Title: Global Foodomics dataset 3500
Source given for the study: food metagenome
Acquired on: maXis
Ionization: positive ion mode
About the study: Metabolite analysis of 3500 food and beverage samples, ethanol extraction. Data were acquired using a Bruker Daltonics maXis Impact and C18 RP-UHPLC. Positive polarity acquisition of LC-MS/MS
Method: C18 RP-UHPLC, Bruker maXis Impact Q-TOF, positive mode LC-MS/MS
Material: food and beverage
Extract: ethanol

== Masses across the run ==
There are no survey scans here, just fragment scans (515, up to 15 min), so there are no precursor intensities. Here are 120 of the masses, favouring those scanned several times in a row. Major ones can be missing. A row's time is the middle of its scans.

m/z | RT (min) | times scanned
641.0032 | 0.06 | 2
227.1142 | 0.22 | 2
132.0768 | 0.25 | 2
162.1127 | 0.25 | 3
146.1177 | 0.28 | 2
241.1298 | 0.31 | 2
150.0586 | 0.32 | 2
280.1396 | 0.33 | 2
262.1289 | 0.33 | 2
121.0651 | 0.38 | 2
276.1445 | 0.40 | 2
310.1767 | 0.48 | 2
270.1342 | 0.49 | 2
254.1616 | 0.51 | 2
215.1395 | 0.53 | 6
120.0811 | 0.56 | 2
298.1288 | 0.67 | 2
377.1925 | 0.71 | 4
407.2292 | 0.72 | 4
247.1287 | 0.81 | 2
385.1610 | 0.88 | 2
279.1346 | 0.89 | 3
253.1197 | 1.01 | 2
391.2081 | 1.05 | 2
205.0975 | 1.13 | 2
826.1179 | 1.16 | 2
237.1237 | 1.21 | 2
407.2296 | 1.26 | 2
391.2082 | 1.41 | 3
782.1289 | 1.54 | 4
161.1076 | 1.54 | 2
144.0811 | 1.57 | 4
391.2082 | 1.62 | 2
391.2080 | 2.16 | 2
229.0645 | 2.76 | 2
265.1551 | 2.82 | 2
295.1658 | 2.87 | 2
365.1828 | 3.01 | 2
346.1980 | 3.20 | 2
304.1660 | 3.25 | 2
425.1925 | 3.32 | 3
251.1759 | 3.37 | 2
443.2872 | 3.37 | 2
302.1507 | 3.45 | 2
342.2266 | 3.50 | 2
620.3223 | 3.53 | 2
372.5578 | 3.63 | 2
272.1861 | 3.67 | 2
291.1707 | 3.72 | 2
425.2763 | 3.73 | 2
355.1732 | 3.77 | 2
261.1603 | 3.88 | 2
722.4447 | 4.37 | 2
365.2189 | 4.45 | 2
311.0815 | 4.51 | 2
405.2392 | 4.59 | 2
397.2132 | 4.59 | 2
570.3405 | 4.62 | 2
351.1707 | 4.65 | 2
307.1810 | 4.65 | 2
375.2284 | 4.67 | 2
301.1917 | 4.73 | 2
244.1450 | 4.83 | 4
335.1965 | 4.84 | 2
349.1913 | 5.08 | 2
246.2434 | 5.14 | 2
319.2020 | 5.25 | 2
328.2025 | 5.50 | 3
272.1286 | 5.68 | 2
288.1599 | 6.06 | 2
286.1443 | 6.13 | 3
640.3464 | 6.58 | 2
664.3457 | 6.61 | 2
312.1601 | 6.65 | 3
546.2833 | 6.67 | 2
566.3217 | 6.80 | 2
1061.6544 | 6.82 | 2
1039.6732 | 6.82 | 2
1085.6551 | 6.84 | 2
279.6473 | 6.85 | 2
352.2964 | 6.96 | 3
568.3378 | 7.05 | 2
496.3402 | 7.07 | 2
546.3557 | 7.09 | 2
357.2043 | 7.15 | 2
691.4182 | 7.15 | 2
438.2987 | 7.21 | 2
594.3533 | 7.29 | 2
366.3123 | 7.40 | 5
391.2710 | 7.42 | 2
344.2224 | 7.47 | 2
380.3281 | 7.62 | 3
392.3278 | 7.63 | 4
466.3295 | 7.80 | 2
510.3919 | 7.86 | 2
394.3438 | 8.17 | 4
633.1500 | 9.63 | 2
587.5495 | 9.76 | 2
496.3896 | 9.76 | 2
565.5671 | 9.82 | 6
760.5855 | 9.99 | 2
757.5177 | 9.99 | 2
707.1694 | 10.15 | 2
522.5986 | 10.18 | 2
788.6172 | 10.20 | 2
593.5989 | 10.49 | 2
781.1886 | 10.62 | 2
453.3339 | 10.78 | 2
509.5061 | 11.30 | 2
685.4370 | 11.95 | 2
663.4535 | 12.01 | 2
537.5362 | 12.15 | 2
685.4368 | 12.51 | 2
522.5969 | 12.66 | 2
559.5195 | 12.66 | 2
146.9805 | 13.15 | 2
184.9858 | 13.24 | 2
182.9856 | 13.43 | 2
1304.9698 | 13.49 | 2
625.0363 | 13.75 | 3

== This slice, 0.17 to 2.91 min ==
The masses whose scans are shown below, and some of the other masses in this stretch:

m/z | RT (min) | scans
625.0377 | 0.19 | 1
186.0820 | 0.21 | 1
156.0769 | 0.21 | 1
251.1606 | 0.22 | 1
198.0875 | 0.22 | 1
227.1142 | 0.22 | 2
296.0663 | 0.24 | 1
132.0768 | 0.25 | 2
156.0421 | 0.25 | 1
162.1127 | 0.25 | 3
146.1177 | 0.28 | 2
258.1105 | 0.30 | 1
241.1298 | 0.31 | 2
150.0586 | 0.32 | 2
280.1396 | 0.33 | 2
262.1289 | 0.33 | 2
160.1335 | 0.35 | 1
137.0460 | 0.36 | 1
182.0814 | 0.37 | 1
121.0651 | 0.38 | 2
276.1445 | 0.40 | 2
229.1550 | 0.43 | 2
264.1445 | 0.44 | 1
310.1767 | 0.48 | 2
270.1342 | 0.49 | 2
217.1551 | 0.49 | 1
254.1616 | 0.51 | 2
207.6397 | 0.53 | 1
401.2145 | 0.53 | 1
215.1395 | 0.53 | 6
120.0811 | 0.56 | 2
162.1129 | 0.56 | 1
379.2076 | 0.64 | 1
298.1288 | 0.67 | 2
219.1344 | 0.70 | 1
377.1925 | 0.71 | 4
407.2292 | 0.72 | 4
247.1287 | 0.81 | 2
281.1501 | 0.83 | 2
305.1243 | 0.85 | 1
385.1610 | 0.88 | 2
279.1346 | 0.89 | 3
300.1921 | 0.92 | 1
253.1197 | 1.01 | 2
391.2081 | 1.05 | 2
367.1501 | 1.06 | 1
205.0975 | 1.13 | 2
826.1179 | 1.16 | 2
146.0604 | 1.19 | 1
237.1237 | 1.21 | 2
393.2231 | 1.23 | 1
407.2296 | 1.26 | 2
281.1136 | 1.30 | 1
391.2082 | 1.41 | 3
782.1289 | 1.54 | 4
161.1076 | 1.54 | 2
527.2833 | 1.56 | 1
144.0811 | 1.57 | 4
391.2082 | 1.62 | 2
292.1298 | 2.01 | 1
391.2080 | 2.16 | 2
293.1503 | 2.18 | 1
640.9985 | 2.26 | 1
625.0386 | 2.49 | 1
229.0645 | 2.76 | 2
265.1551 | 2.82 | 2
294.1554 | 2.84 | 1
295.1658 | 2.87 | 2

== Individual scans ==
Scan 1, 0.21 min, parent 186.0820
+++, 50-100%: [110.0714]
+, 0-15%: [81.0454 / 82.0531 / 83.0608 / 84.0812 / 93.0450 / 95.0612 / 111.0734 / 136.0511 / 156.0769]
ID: Fragments with one fitting formula: 110.0714 C5H8N3+, 95.0612 C5H7N2+, 93.0450 C5H5N2+, 83.0608 C4H7N2+.

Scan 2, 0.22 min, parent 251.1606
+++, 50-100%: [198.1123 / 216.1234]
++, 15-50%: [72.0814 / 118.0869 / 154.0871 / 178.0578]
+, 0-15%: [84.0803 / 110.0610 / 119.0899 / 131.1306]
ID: Likely formula C10H22N2O5 ([M+H]+, ion C10H23N2O5+). (p = 0.95).
Chance of each structure for C10H22N2O5 [M+H]+:
NCCCCNCC(=O)C(O)C(O)C(O)CO (in silico) 10%
NCCCCNCC1(O)OCC(O)C(O)C1O (in silico) 6%
NCCCCNC(C=O)C(O)C(O)C(O)CO (in silico) 4%
something else 80%
Fragment ions:
72.0814 C4H10N+ loss of C6H13NO5
84.0803 C5H10N+ loss of C5H13NO5
110.0610 C6H8NO+
118.0869 C5H12NO2+ loss of C5H11NO3
154.0871 C8H12NO2+
198.1123 C10H16NO3+ loss of 2 H2O + NH3
216.1234 C10H18NO4+ loss of H2O + NH3

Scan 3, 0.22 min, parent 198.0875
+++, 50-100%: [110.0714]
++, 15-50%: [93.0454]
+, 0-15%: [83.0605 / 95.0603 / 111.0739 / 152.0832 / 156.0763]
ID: Level 2: N-Acetylhistidine | C8H11N3O3 | [M+H]+ | C(c1c[nH]cn1)C(NC(C)=O)C(=O)O. Compound class: Organic acids and derivatives / Carboxylic acids and derivatives.
Fragment ions:
83.0605 C4H7N2+ loss of C4H5NO3
93.0454 C5H5N2+ loss of C3H7NO3
95.0603 C5H7N2+ loss of C3H5NO3
110.0714 C5H8N3+ histidine immonium
156.0763 C6H10N3O2+ loss of C2H2O

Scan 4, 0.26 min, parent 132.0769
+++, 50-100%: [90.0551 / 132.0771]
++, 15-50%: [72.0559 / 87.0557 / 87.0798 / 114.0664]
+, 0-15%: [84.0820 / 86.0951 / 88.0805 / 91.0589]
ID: [M+H]+ of Creatine (C4H9N3O2); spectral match. CN(CC(=O)O)C(=N)N. Belongs to Organic acids and derivatives / Carboxylic acids and derivatives.
Fragment ions:
87.0557 C3H7N2O+ loss of CH3NO
90.0551 C3H8NO2+ loss of CH2N2
114.0664 C4H8N3O+ loss of H2O
132.0771 precursor

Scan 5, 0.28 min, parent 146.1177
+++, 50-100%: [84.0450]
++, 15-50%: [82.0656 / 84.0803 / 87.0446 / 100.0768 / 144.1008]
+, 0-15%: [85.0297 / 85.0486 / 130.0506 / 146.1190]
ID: Ion formula C7H16NO2+; adduct and structure open. (p = 0.99).
Fragment ions:
82.0656 C5H8N+
84.0450 C4H6NO+
84.0803 C5H10N+ loss of C2H6O2
87.0446 C4H7O2+ loss of C3H9N
100.0768 C5H10NO+ loss of C2H6O
146.1190 precursor

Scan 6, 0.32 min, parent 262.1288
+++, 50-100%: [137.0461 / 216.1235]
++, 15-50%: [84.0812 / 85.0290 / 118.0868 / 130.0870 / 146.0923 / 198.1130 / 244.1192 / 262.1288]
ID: Level 3: CAR 4:1;O2 | C11H19NO6 | [M+H]+.
Fragment ions:
84.0812 C5H10N+ loss of C6H10O6
85.0290 C4H5O2+ loss of C7H15NO4
118.0868 C5H12NO2+ loss of C6H8O4
130.0870 C6H12NO2+ loss of C5H8O4
198.1130 C10H16NO3+ loss of CH2O2 + H2O
216.1235 C10H18NO4+ loss of CH2O2
244.1192 C11H18NO5+ loss of H2O
262.1288 precursor

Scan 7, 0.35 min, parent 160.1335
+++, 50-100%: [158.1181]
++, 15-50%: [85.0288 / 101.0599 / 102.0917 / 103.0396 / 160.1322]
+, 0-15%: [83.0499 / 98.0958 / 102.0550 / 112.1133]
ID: Ion formula C8H18NO2+; adduct and structure open.

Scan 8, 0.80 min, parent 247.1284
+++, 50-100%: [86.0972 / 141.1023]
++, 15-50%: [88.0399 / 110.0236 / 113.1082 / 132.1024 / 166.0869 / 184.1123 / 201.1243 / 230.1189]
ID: C10H18N2O5, [M+H]+: aspartylleucine or an isomer (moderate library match). CC(C)CC(NC(=O)C(N)CC(=O)O)C(=O)O. Class: Carboxylic acids and derivatives.
Fragment ions:
86.0972 C5H12N+ loss of C5H7NO5
88.0399 C3H6NO2+ loss of C7H13NO3
110.0236 C5H4NO2+
113.1082 C6H13N2+ loss of C4H6O5
132.1024 C6H14NO2+ loss of C4H5NO3
141.1023 C7H13N2O+ loss of C3H6O4
166.0869 C9H12NO2+
201.1243 C9H17N2O3+ loss of CH2O2

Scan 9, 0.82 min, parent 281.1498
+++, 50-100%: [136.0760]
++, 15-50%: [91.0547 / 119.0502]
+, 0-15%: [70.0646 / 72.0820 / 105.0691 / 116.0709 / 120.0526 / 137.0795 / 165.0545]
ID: C14H20N2O4, [M+H]+: Tyrosyl-Valine or an isomer (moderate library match). CC(C)C(NC(=O)C(N)Cc1ccc(O)cc1)C(=O)O. (Carboxylic acids and derivatives).
Fragment ions:
70.0646 C4H8N+
91.0547 C7H7+ loss of C7H14N2O4
116.0709 C5H10NO2+ loss of C9H11NO2
119.0502 C8H7O+ loss of C6H14N2O3
136.0760 C8H10NO+ loss of C6H11NO3
165.0545 C9H9O3+ loss of C5H12N2O

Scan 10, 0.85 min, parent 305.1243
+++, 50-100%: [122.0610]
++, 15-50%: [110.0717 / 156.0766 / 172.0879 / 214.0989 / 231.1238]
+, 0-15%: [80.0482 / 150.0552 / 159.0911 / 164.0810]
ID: Likely formula C14H16N4O4 ([M+H]+, ion C14H17N4O4+). (p = 0.81). Class: Carboxylic acids and derivatives.
Chance of each structure for C14H16N4O4 [M+H]+:
O=Cc1cccn1CCC(=O)NC(Cc1cnc[nH]1)C(=O)O (in silico) 14%
CC(=O)c1cccn1CC(=O)NC(Cc1cnc[nH]1)C(=O)O (in silico) 3%
something else 83%
Fragment ions:
110.0717 C5H8N3+ loss of C9H9NO4
122.0610 C7H8NO+ loss of C7H9N3O3
150.0552 C8H8NO2+ loss of C6H9N3O2
156.0766 C6H10N3O2+ loss of C8H7NO2
159.0911 C10H11N2+ loss of C4H6N2O4
172.0879 C10H10N3+ loss of C4H7NO4
214.0989 C12H12N3O+ loss of C2H5NO3
231.1238 C12H15N4O+ loss of C2H2O3

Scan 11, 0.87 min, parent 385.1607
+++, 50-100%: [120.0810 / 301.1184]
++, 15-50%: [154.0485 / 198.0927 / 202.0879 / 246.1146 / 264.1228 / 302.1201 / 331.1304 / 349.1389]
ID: Likely formula C17H24N2O8 ([M+H]+, ion C17H25N2O8+). (p = 0.98). Class: Carboxylic acids and derivatives.
Chance of each structure for C17H24N2O8 [M+H]+:
O=C(O)CNC(=O)C(Cc1ccccc1)NCC(=O)C(O)C(O)C(O)CO (in silico) 9%
O=C(O)CNC(=O)C(Cc1ccccc1)NCC1(O)OC(CO)C(O)C1O (in silico) 6%
something else 85%
Fragment ions:
120.0810 C8H10N+
198.0927 C13H12NO+
264.1228 C14H18NO4+ loss of C3H7NO4
301.1184 C16H17N2O4+
331.1304 C17H19N2O5+ loss of 3 H2O
349.1389 C17H21N2O6+ loss of 2 H2O

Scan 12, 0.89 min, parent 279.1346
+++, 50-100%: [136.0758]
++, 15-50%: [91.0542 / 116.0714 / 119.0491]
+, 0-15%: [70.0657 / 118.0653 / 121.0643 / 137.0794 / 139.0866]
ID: Putatively tyrosyl-proline (C14H18N2O4, [M+H]+): NC(Cc1ccc(O)cc1)C(=O)N1CCCC1C(=O)O. Compound class: Carboxylic acids and derivatives.
Fragment ions:
70.0657 C4H8N+ pyrrolinium (proline/pyrrolidine immonium)
91.0542 C7H7+ benzyl/tropylium
116.0714 C5H10NO2+ loss of C9H9NO2
118.0653 C8H8N+ loss of C6H11NO4
119.0491 C8H7O+ loss of C6H12N2O3
121.0643 C8H9O+ loss of C6H10N2O3
136.0758 C8H10NO+ tyrosine immonium

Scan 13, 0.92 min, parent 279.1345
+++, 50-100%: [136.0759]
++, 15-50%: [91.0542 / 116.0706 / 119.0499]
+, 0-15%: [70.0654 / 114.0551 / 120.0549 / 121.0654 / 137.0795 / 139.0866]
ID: Level 2: tyrosyl-proline | C14H18N2O4 | [M+H]+ | NC(Cc1ccc(O)cc1)C(=O)N1CCCC1C(=O)O. Belongs to Carboxylic acids and derivatives.
Fragment ions:
70.0654 C4H8N+ pyrrolinium (proline/pyrrolidine immonium)
91.0542 C7H7+ benzyl/tropylium
114.0551 C5H8NO2+ loss of C9H11NO2
116.0706 C5H10NO2+ loss of C9H9NO2
119.0499 C8H7O+ loss of C6H12N2O3
121.0654 C8H9O+ loss of C6H10N2O3
136.0759 C8H10NO+ tyrosine immonium

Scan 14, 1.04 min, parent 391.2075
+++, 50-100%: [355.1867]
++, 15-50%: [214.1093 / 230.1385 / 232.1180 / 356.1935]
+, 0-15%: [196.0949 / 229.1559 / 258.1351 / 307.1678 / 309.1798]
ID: Tentative composition C17H31N2O8+. This scan alone may not settle the call. (p = 0.75).
Chance of each structure for C17H30N2O8 [M+H]+:
CC(C)CC(NCC(=O)C(O)C(O)C(O)CO)C(=O)N1CCCC1C(=O)O (in silico) 13%
something else 87%
Fragment ions:
229.1559 C11H21N2O3+ loss of C6H10O5
230.1385 C11H20NO4+ loss of C6H11NO4
232.1180 C10H18NO5+ loss of C7H13NO3
258.1351 C12H20NO5+ loss of C5H11NO3
355.1867 C17H27N2O6+ loss of 2 H2O

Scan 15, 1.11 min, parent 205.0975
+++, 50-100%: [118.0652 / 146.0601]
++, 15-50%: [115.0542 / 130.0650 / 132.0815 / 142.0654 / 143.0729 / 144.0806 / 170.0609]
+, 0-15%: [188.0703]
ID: [M+H]+ of Tryptophan (C11H12N2O2); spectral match. NC(Cc1c[nH]c2ccccc12)C(=O)O. (Organoheterocyclic compounds > Indoles and derivatives).
Fragment ions:
115.0542 C9H7+ loss of C2H6N2O2
118.0652 C8H8N+ loss of C3H5NO2
130.0650 C9H8N+ indolylmethyl (quinolinium)
132.0815 C9H10N+ loss of C2H3NO2
142.0654 C10H8N+ loss of CH5NO2
143.0729 C10H9N+•
144.0806 C10H10N+ loss of CH3NO2
146.0601 C9H8NO+ loss of C2H5NO
170.0609 C11H8NO+ loss of H2O + NH3
188.0703 C11H10NO2+ loss of NH3

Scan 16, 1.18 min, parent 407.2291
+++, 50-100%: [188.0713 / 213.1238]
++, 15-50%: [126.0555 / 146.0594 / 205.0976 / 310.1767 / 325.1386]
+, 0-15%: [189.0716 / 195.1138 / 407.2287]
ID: Likely formula C20H30N4O5 ([M+H]+, ion C20H31N4O5+). This scan alone may not settle the call. (p = 0.92).
Chance of each structure for C20H30N4O5 [M+H]+:
O=C(O)C1CCCN1C(=O)C1CCCN1C(=O)C1CCCN1C(=O)C1CCCN1 (in silico) 20%
O=C(OC(=O)C1CCCN1C(=O)C1CCCN1)C1CCCN1C(=O)C1CCCN1 4%
something else 76%
Fragment ions:
126.0555 C6H8NO2+
146.0594 C9H8NO+
188.0713 C11H10NO2+
195.1138 C10H15N2O2+
205.0976 C11H13N2O2+
213.1238 C10H17N2O3+ loss of C10H14N2O2
310.1767 C15H24N3O4+ loss of C5H7NO
407.2287 precursor

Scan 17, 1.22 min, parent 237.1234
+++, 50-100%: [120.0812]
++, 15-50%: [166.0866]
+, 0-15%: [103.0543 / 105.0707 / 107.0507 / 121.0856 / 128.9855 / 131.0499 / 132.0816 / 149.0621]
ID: Likely formula C12H16N2O3 ([M+H]+, ion C12H17N2O3+). (p = 0.95). Class: Carboxylic acids and derivatives.
Chance of each structure for C12H16N2O3 [M+H]+:
2-(ethylcarbamoylamino)-3-phenylpropanoic acid, CCNC(=O)NC(Cc1ccccc1)C(=O)O 14%
Ala-phe, CC(N)C(=O)NC(Cc1ccccc1)C(=O)O 11%
beta-Ala-Phe, NCCC(=O)NC(Cc1ccccc1)C(=O)O 5%
something else 70%
Fragment ions:
103.0543 C8H7+ loss of C4H10N2O3
105.0707 C8H9+ loss of C4H8N2O3
120.0812 C8H10N+ loss of C4H7NO3
131.0499 C9H7O+ loss of C3H10N2O2
132.0816 C9H10N+ loss of C3H7NO3
166.0866 C9H12NO2+ loss of C3H5NO

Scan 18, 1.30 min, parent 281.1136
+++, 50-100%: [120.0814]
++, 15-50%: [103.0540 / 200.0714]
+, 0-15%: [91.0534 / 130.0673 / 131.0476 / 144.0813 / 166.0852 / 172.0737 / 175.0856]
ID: [M+H]+ of C13H16N2O5: Asp-Phe, NC(CC(=O)O)C(=O)NC(Cc1ccccc1)C(=O)O, or an isomer much like it. (p = 0.98). Class: Carboxylic acids and derivatives.
Fragment ions:
103.0540 C8H7+ loss of C5H10N2O5
120.0814 C8H10N+ loss of C5H7NO5
144.0813 C10H10N+ loss of C3H7NO5
200.0714 C12H10NO2+

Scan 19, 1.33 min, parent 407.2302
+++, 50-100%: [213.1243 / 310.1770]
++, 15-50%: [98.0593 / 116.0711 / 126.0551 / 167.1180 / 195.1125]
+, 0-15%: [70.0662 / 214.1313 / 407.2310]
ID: Likely formula C20H30N4O5 ([M+H]+, ion C20H31N4O5+). (p = 0.99).
Chance of each structure for C20H30N4O5 [M+H]+:
O=C(O)C1CCCN1C(=O)C1CCCN1C(=O)C1CCCN1C(=O)C1CCCN1 (in silico) 22%
O=C(OC(=O)C1CCCN1C(=O)C1CCCN1)C1CCCN1C(=O)C1CCCN1 4%
something else 74%
Fragment ions:
70.0662 C4H8N+
116.0711 C5H10NO2+
126.0551 C6H8NO2+
167.1180 C9H15N2O+
195.1125 C10H15N2O2+
213.1243 C10H17N2O3+ loss of C10H14N2O2
310.1770 C15H24N3O4+ loss of C5H7NO
407.2310 precursor

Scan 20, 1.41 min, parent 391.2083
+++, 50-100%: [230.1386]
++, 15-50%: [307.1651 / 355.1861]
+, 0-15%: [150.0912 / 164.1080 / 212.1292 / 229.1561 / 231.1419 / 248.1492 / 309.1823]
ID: Likely formula C17H30N2O8 ([M+H]+, ion C17H31N2O8+). (p = 0.93). Class: Carboxylic acids and derivatives.
Chance of each structure for C17H30N2O8 [M+H]+:
CC(C)CC(NCC(=O)C(O)C(O)C(O)CO)C(=O)N1CCCC1C(=O)O (in silico) 17%
CCC(C)C(NCC(=O)C(O)C(O)C(O)CO)C(=O)N1CCCC1C(=O)O (in silico) 3%
something else 80%
Fragment ions:
150.0912 C9H12NO+
164.1080 C10H14NO+
212.1292 C11H18NO3+ loss of C6H13NO5
229.1561 C11H21N2O3+ loss of C6H10O5
230.1386 C11H20NO4+ loss of C6H11NO4
248.1492 C11H22NO5+ loss of C6H9NO3
307.1651 C16H23N2O4+
309.1823 C16H25N2O4+
355.1861 C17H27N2O6+ loss of 2 H2O

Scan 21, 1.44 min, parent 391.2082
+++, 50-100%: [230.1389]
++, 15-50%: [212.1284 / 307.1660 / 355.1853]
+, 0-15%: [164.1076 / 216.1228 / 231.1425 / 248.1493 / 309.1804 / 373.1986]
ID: Likely formula C17H30N2O8 ([M+H]+, ion C17H31N2O8+). (p = 0.93). Class: Carboxylic acids and derivatives.
Chance of each structure for C17H30N2O8 [M+H]+:
CC(C)CC(NCC(=O)C(O)C(O)C(O)CO)C(=O)N1CCCC1C(=O)O (in silico) 17%
CCC(C)C(NCC(=O)C(O)C(O)C(O)CO)C(=O)N1CCCC1C(=O)O (in silico) 3%
something else 80%
Fragment ions:
164.1076 C10H14NO+
212.1284 C11H18NO3+ loss of C6H13NO5
216.1228 C10H18NO4+ loss of C7H13NO4
230.1389 C11H20NO4+ loss of C6H11NO4
248.1493 C11H22NO5+ loss of C6H9NO3
307.1660 C16H23N2O4+
309.1804 C16H25N2O4+
373.1986 C17H29N2O7+ loss of H2O

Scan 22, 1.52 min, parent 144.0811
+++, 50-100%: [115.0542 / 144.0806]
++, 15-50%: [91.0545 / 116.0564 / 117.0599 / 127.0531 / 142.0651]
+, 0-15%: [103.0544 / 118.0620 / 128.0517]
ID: Ion formula C10H10N+; adduct and structure open. (p = 1.00). Class: Indoles and derivatives.
Fragment ions:
91.0545 C7H7+ loss of C3H3N
103.0544 C8H7+ loss of C2H3N
115.0542 C9H7+ loss of CH3N
144.0806 precursor

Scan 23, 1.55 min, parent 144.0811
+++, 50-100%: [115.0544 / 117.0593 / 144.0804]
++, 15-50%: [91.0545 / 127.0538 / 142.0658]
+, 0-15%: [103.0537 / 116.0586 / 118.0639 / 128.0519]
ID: Ion formula C10H10N+; adduct and structure open. (p = 1.00). Class: Indoles and derivatives.
Fragment ions:
91.0545 C7H7+ loss of C3H3N
103.0537 C8H7+ loss of C2H3N
115.0544 C9H7+ loss of CH3N
127.0538 C10H7+ loss of NH3
144.0804 precursor

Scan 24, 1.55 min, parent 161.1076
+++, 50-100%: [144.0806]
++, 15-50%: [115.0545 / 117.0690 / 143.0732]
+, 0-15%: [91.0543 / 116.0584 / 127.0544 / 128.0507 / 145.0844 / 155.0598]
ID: Ion formula C10H13N2+; adduct and structure open. (p = 1.00). Class: Indoles and derivatives.
Fragment ions:
91.0543 C7H7+ loss of C3H6N2
115.0545 C9H7+ loss of CH6N2
143.0732 C10H9N+•
144.0806 C10H10N+ loss of NH3

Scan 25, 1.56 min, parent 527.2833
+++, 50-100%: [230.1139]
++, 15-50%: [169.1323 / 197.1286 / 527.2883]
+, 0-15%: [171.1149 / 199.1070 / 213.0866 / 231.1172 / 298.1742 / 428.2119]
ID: Likely formula C23H38N6O8 ([M+H]+, ion C23H39N6O8+). (p = 0.98). Class: Peptidomimetics.
Chance of each structure for C23H38N6O8 [M+H]+:
CC(C)C(N)C(=O)N1CCCC1C(=O)NC(C(=O)N1CCCC1C(=O)NC(CC(N)=O)C(=O)O)C(C)O (in silico) 20%
something else 80%
Fragment ions:
197.1286 C10H17N2O2+
213.0866 C9H13N2O4+
230.1139 C9H16N3O4+
527.2883 precursor

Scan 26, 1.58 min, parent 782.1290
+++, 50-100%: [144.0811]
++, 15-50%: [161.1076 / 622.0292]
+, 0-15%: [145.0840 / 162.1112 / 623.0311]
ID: Fragments with one fitting formula: 161.1076 C10H13N2+, 144.0811 C10H10N+.

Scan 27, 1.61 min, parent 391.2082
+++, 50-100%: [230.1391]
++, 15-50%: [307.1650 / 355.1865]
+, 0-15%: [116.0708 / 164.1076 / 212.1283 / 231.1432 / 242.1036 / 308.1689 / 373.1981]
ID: Likely formula C17H30N2O8 ([M+H]+, ion C17H31N2O8+). (p = 0.94). Class: Carboxylic acids and derivatives.
Chance of each structure for C17H30N2O8 [M+H]+:
CC(C)CC(NCC(=O)C(O)C(O)C(O)CO)C(=O)N1CCCC1C(=O)O (in silico) 17%
CCC(C)C(NCC(=O)C(O)C(O)C(O)CO)C(=O)N1CCCC1C(=O)O (in silico) 3%
something else 80%
Fragment ions:
116.0708 C5H10NO2+
164.1076 C10H14NO+
212.1283 C11H18NO3+ loss of C6H13NO5
230.1391 C11H20NO4+ loss of C6H11NO4
242.1036 C11H16NO5+ loss of C6H15NO3
307.1650 C16H23N2O4+
355.1865 C17H27N2O6+ loss of 2 H2O
373.1981 C17H29N2O7+ loss of H2O

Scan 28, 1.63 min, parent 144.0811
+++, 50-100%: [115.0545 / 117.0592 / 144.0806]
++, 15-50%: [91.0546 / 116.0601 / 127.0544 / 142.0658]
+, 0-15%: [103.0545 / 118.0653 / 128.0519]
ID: Ion formula C10H10N+; adduct and structure open. (p = 1.00). Class: Indoles and derivatives.
Fragment ions:
91.0546 C7H7+ loss of C3H3N
103.0545 C8H7+ loss of C2H3N
115.0545 C9H7+ loss of CH3N
127.0544 C10H7+ loss of NH3
144.0806 precursor

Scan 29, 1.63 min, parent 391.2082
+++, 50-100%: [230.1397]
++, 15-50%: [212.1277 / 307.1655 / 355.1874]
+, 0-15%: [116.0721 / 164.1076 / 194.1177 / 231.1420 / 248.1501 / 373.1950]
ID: Likely formula C17H30N2O8 ([M+H]+, ion C17H31N2O8+). (p = 0.94). Class: Carboxylic acids and derivatives.
Chance of each structure for C17H30N2O8 [M+H]+:
CC(C)CC(NCC(=O)C(O)C(O)C(O)CO)C(=O)N1CCCC1C(=O)O (in silico) 17%
CCC(C)C(NCC(=O)C(O)C(O)C(O)CO)C(=O)N1CCCC1C(=O)O (in silico) 3%
something else 80%
Fragment ions:
164.1076 C10H14NO+
194.1177 C11H16NO2+ loss of C6H15NO6
212.1277 C11H18NO3+ loss of C6H13NO5
230.1397 C11H20NO4+ loss of C6H11NO4
248.1501 C11H22NO5+ loss of C6H9NO3
307.1655 C16H23N2O4+
355.1874 C17H27N2O6+ loss of 2 H2O

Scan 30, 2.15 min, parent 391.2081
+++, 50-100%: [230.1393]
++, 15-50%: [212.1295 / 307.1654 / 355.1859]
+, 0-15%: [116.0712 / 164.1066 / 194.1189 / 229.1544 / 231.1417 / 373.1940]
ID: Likely formula C17H30N2O8 ([M+H]+, ion C17H31N2O8+). (p = 0.94). Class: Carboxylic acids and derivatives.
Chance of each structure for C17H30N2O8 [M+H]+:
CC(C)CC(NCC(=O)C(O)C(O)C(O)CO)C(=O)N1CCCC1C(=O)O (in silico) 17%
CCC(C)C(NCC(=O)C(O)C(O)C(O)CO)C(=O)N1CCCC1C(=O)O (in silico) 3%
something else 80%
Fragment ions:
116.0712 C5H10NO2+
164.1066 C10H14NO+
194.1189 C11H16NO2+ loss of C6H15NO6
212.1295 C11H18NO3+ loss of C6H13NO5
229.1544 C11H21N2O3+ loss of C6H10O5
230.1393 C11H20NO4+ loss of C6H11NO4
307.1654 C16H23N2O4+
355.1859 C17H27N2O6+ loss of 2 H2O

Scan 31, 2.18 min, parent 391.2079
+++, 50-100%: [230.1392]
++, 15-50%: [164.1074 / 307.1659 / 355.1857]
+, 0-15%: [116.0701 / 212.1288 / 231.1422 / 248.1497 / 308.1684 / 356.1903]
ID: Likely formula C17H30N2O8 ([M+H]+, ion C17H31N2O8+). (p = 0.94). Class: Carboxylic acids and derivatives.
Chance of each structure for C17H30N2O8 [M+H]+:
CC(C)CC(NCC(=O)C(O)C(O)C(O)CO)C(=O)N1CCCC1C(=O)O (in silico) 17%
CCC(C)C(NCC(=O)C(O)C(O)C(O)CO)C(=O)N1CCCC1C(=O)O (in silico) 3%
something else 80%
Fragment ions:
116.0701 C5H10NO2+
164.1074 C10H14NO+
212.1288 C11H18NO3+ loss of C6H13NO5
230.1392 C11H20NO4+ loss of C6H11NO4
248.1497 C11H22NO5+ loss of C6H9NO3
307.1659 C16H23N2O4+

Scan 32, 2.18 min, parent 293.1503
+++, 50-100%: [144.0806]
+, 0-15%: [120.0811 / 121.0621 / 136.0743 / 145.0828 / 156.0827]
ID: Tentative composition C15H21N2O4+. (p = 0.66).
Chance of each structure for C15H20N2O4 [M+H]+:
NCCc1cn(C2OC(CO)C(O)C2O)c2ccccc12 (in silico) 15%
something else 85%
Fragment ions:
120.0811 C8H10N+ loss of C7H11NO4
144.0806 C10H10N+ loss of C5H11NO4

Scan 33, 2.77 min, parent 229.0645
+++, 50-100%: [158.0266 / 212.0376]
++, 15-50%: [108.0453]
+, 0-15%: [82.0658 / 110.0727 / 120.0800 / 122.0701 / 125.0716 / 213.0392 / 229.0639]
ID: Tentative composition C9H13N2O3S+. This spectrum alone may not be enough to confirm it. (p = 0.82).
Fragment ions:
82.0658 C5H8N+ loss of C4H5NO3S
108.0453 C6H6NO+ loss of C3H7NO2S
125.0716 C6H9N2O+ loss of C3H4O2S
158.0266 C6H8NO2S+ loss of C3H5NO
212.0376 C9H10NO3S+ loss of NH3
229.0639 precursor

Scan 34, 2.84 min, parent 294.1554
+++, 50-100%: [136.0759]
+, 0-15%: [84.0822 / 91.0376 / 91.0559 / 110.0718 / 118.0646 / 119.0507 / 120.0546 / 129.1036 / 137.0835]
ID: Candidate ion formulas, none certain: C12H24NO7+ 0.17.

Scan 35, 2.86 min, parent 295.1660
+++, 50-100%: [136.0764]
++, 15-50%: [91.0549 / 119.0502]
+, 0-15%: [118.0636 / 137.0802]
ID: Level 2: H-Tyr-Leu-OH | C15H22N2O4 | [M+H]+ | CC(C)CC(NC(=O)C(N)Cc1ccc(O)cc1)C(=O)O Could also be H-Tyr-Ile-OH (CCC(C)C(NC(=O)C(N)Cc1ccc(O)cc1)C(=O)O). (Carboxylic acids and derivatives).
Fragment ions:
91.0549 C7H7+
119.0502 C8H7O+ loss of C7H16N2O3
136.0764 C8H10NO+ loss of C7H13NO3

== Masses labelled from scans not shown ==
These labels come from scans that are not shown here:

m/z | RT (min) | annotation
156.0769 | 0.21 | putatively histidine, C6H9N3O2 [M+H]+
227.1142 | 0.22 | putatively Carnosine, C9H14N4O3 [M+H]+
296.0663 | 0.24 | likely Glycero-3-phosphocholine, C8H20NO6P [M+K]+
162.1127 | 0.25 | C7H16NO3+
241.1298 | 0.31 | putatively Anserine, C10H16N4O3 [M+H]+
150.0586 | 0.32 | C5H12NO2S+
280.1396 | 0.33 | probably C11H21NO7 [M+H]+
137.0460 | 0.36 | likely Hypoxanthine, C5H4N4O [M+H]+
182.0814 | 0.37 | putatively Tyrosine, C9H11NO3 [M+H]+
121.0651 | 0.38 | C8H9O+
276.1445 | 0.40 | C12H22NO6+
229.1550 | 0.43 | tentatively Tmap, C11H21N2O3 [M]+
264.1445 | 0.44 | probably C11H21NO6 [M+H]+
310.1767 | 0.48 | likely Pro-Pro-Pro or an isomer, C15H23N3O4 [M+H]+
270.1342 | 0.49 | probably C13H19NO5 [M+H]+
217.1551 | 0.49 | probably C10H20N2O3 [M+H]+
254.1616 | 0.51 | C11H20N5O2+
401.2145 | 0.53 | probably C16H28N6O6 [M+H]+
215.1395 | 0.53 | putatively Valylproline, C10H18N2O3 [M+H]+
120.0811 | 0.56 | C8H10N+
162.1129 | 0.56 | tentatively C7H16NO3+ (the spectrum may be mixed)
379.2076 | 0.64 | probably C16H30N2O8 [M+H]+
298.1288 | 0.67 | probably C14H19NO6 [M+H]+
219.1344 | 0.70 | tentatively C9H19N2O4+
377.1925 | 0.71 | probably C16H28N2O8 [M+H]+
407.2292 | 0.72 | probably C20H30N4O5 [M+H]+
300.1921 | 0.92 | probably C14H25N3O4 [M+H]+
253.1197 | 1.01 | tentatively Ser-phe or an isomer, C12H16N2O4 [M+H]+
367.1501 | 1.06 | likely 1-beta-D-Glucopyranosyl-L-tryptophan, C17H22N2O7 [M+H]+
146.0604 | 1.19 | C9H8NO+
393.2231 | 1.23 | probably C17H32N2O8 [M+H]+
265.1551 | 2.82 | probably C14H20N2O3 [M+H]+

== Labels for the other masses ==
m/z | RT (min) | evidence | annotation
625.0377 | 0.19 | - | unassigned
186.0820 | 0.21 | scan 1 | unassigned
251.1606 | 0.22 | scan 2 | probably C10H22N2O5 [M+H]+
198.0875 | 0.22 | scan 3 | putatively N-Acetylhistidine, C8H11N3O3 [M+H]+
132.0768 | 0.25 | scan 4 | putatively Creatine, C4H9N3O2 [M+H]+
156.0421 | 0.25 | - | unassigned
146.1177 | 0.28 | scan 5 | C7H16NO2+
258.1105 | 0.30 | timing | probably [M+H]+ of the molecule that gives 296.0663 (likely Glycero-3-phosphocholine)
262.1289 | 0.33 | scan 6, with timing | CAR 4:1;O2, C11H19NO6 [M+H]+, though it may just be [M+H-H2O]+ of the molecule that gives 280.1396 (C11H21NO7)
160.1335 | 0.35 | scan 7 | probably C8H18NO2+
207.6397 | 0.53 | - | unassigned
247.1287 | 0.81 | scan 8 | tentatively aspartylleucine or an isomer, C10H18N2O5 [M+H]+
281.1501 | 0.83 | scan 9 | tentatively Tyrosyl-Valine or an isomer, C14H20N2O4 [M+H]+
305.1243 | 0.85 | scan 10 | probably C14H16N4O4 [M+H]+
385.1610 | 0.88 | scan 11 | probably C17H24N2O8 [M+H]+
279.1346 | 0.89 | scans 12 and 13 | putatively tyrosyl-proline, C14H18N2O4 [M+H]+
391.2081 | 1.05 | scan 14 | tentatively C17H31N2O8+
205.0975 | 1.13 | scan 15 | putatively Tryptophan, C11H12N2O2 [M+H]+
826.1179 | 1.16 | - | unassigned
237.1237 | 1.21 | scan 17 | probably C12H16N2O3 [M+H]+
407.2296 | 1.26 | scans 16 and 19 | probably C20H30N4O5 [M+H]+
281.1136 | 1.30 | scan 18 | Asp-Phe or an isomer, C13H16N2O5 [M+H]+
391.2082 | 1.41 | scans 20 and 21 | probably C17H30N2O8 [M+H]+
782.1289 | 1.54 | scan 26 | unassigned
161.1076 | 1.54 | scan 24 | C10H13N2+
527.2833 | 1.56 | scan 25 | probably C23H38N6O8 [M+H]+
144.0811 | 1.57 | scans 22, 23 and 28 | C10H10N+
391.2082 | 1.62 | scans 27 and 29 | probably C17H30N2O8 [M+H]+
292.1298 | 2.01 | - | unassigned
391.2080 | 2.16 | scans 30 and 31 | probably C17H30N2O8 [M+H]+
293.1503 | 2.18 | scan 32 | tentatively C15H21N2O4+
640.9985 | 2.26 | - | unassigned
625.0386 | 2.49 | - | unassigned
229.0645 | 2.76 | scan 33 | tentatively C9H13N2O3S+
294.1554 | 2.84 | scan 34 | unassigned
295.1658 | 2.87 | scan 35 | putatively H-Tyr-Leu-OH or an isomer, C15H22N2O4 [M+H]+

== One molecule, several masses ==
- At 0.24 min, 2 masses probably come from one molecule, likely Glycero-3-phosphocholine (C8H20NO6P): 296.0663 [M+K]+ and 258.1105 [M+H]+.